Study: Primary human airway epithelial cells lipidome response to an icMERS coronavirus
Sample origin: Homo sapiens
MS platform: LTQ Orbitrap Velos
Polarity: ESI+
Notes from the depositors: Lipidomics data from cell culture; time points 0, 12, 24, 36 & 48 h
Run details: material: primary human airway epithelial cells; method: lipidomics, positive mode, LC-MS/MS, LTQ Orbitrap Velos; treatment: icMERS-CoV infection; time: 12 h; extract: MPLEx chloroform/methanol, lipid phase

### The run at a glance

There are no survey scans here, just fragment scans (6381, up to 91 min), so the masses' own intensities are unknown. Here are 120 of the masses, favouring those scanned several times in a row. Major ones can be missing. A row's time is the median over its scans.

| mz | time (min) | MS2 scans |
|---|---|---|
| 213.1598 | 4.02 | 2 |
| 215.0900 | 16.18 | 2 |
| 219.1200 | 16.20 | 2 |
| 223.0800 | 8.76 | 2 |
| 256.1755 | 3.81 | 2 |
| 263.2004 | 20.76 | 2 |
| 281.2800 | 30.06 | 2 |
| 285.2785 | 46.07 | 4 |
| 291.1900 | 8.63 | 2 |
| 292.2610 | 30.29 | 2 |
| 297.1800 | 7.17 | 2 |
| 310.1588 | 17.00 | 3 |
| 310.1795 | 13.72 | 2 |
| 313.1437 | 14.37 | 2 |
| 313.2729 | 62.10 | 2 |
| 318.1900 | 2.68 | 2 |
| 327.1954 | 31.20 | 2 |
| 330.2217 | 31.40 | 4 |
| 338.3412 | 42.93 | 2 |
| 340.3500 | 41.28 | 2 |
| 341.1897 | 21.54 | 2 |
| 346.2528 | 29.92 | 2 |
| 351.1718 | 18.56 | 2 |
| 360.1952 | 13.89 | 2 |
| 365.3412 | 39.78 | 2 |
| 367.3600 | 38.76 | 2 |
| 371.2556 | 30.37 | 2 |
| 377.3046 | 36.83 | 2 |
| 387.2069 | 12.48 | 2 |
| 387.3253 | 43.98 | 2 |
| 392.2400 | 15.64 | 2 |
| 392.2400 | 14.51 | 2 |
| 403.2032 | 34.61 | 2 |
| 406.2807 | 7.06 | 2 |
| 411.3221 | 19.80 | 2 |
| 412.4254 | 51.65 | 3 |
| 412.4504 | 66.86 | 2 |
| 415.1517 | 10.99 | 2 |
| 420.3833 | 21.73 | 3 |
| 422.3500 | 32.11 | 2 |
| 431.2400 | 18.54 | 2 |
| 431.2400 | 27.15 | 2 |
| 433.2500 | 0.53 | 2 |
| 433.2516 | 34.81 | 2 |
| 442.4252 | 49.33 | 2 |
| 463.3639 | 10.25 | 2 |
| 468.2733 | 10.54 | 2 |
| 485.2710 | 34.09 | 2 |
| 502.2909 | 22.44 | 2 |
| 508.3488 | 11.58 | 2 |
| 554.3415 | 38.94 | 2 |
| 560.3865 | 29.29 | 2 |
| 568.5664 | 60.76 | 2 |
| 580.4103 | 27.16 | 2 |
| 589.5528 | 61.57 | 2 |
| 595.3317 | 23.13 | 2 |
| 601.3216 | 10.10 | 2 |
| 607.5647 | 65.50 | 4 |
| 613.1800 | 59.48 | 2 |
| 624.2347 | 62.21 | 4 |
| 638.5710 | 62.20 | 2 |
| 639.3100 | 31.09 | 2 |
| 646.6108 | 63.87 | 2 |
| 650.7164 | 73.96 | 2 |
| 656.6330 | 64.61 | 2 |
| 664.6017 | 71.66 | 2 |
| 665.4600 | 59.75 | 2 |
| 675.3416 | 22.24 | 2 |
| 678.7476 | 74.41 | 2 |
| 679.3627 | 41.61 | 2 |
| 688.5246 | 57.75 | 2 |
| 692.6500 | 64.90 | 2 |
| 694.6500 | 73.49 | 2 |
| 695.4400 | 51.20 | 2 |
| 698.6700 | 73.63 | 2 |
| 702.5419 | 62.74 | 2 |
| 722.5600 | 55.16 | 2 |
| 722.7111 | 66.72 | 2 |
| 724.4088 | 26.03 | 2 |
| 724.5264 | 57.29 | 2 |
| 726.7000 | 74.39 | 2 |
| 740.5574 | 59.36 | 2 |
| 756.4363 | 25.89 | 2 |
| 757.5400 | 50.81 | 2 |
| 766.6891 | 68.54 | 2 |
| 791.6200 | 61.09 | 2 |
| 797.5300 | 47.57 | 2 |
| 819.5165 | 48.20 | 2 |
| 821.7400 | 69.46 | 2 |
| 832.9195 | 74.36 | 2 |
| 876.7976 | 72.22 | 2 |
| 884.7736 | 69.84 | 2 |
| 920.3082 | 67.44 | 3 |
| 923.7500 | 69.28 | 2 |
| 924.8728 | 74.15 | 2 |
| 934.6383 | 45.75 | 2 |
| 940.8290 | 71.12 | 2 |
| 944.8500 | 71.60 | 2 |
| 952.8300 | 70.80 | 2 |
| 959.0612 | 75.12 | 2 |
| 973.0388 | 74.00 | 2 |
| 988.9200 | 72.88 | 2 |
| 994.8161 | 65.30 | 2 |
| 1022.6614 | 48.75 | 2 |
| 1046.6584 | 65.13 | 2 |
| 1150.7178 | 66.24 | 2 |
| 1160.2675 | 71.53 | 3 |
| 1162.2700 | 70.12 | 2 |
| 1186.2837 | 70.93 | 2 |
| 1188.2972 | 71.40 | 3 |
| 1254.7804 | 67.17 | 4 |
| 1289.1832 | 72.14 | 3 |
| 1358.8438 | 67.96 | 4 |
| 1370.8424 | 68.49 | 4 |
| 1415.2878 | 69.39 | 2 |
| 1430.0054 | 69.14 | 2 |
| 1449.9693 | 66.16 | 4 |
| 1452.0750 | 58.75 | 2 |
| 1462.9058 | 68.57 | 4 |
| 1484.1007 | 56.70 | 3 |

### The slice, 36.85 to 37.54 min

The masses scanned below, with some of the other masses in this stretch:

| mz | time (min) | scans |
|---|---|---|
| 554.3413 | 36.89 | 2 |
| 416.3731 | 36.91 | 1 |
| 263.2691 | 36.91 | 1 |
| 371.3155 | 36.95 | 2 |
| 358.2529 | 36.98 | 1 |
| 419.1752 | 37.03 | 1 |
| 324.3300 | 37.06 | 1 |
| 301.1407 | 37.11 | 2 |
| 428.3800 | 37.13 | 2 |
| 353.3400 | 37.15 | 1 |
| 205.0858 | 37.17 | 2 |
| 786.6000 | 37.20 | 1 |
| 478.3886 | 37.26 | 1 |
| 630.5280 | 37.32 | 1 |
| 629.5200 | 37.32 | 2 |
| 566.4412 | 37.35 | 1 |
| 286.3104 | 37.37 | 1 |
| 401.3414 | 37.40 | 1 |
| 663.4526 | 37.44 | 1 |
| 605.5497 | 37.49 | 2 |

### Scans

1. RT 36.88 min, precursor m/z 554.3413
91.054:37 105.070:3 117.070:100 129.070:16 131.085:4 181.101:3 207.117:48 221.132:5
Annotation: Low-mass fragments fit 129.070 C10H9+, 117.070 C9H9+, 91.054 C7H7+. Commonly read as 91.054 (benzyl or tropylium), though other structures fit. Formula candidates: C40H44NO+ 0.48; C26H53NO9P+ 0.10.

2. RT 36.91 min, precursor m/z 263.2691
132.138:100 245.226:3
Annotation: Tentative composition C14H35N2O2+. Confidence 0.74.
Peak formulas, by exact mass:
  132.138: C7H18NO+

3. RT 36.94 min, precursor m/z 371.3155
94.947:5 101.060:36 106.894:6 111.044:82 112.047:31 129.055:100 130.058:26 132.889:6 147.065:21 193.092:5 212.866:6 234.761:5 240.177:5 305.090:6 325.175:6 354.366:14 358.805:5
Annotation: Likely Di(2-ethylhexyl) adipate, CCCCC(CC)COC(=O)CCCCC(=O)OCC(CC)CCCC (C22H42O4, [M+H]+). Confidence 0.83.
Peak formulas, by exact mass:
  147.065: C6H11O4+
  129.055: C6H9O3+
  111.044: C6H7O2+
  101.060: C5H9O2+
Chance of each structure for C22H42O4 [M+H]+:
  Di(2-ethylhexyl) adipate, CCCCC(CC)COC(=O)CCCCC(=O)OCC(CC)CCCC: 0.83
  something else: 0.17

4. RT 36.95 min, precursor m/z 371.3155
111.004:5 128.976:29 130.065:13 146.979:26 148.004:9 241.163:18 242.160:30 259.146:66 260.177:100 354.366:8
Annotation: Ion formula C22H43O4+; adduct and structure open. This scan alone may not settle the call. Some main peaks are unassigned, so the spectrum may be mixed.

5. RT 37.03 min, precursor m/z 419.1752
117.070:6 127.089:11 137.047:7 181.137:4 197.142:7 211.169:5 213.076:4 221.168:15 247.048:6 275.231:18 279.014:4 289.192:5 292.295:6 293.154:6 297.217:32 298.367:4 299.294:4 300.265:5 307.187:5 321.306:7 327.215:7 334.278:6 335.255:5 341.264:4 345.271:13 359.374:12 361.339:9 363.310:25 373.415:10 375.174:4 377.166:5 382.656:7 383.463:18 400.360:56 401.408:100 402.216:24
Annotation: Tentative composition C28H23N2O2+. This scan alone may not settle the call.

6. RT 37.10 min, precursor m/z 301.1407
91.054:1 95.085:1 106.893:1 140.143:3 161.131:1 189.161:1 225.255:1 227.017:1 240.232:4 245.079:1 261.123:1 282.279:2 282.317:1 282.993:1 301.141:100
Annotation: Tentative composition C16H22NaO4+.

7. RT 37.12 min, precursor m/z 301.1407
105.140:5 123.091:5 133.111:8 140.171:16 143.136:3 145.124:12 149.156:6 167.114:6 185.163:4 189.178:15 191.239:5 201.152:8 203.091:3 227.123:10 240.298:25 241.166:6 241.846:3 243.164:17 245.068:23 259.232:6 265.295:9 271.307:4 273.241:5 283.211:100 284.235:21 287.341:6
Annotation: Tentative composition C16H22NaO4+. This scan alone may not settle the call.

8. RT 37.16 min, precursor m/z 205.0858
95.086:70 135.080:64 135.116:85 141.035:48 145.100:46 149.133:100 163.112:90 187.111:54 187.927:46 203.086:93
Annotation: Tentative composition C12H13O3+. This scan alone may not settle the call.

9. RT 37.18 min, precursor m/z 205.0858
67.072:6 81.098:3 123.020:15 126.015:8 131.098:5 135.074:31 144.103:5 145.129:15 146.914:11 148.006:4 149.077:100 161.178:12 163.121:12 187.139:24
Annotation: Tentative composition C12H13O3+. This scan alone may not settle the call. Some main peaks are unassigned, so the spectrum may be mixed.

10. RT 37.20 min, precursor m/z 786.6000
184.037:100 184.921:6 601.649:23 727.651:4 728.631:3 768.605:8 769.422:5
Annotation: Tentative composition C44H85NO8P+. Confidence 0.80.
Peak formulas, by exact mass:
  184.037: C4H11NO5P+

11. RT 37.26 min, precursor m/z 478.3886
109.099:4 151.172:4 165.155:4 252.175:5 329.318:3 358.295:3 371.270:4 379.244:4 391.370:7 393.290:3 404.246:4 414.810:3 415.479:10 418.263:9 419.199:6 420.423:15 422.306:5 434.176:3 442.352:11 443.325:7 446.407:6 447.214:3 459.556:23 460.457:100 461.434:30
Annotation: Tentative composition C29H52NO4+. Some main peaks are unassigned, so the spectrum may be mixed.

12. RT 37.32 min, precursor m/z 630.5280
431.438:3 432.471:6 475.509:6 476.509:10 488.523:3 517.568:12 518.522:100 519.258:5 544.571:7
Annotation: Likely inorganic or metal-containing ion. Confidence 0.65.

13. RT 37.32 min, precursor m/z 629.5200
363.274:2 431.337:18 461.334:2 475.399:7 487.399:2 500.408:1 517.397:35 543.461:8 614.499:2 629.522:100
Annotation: Formula candidates: C34H69N4O6+ 0.10.

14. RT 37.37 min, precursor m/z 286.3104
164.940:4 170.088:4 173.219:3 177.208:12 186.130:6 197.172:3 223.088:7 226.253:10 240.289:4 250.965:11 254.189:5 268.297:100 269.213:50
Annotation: Tentative composition C18H40NO+.

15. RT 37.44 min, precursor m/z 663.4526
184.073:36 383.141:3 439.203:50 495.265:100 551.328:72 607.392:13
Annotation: Mass differences fit C4H8 to 607.392. Formula candidates: C42H64O4P+ 0.30.

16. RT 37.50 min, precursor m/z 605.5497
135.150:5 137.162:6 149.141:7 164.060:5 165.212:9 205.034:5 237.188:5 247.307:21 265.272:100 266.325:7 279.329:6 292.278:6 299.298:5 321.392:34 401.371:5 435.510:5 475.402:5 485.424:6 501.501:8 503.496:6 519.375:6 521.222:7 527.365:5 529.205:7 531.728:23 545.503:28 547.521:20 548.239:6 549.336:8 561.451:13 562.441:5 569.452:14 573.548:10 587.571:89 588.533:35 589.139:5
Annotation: Ion formula C39H73O4+; adduct and structure open. This scan alone may not settle the call.

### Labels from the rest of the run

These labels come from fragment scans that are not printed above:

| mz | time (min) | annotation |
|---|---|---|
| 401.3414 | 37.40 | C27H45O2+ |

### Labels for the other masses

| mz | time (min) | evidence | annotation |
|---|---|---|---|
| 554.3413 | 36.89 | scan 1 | unlabelled |
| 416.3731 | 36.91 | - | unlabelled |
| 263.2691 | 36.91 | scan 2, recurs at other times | tentatively C14H35N2O2+ (perhaps background, or a peak's tail) |
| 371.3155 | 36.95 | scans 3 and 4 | likely Di(2-ethylhexyl) adipate, C22H42O4 [M+H]+, usually a lab contaminant |
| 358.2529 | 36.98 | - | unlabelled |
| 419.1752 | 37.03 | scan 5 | tentatively C28H23N2O2+ |
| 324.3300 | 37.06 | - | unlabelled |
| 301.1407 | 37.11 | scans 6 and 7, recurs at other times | tentatively C16H22NaO4+ (perhaps background, or a peak's tail) |
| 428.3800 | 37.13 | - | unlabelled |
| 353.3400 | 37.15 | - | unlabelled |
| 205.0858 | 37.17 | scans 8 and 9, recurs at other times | tentatively C12H13O3+ (perhaps background, or a peak's tail) |
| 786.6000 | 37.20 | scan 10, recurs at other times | tentatively C44H85NO8P+ (perhaps background, or a peak's tail) |
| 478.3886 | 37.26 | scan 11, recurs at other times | tentatively C29H52NO4+ (the spectrum may be mixed) (perhaps background, or a peak's tail) |
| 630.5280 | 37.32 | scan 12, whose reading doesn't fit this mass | unlabelled |
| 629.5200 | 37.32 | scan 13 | unlabelled |
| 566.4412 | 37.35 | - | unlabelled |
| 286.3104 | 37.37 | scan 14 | tentatively C18H40NO+ |
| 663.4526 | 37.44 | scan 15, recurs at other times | unlabelled (perhaps background, or a peak's tail) |
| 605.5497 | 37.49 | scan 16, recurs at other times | probably C39H73O4+ (perhaps background, or a peak's tail) |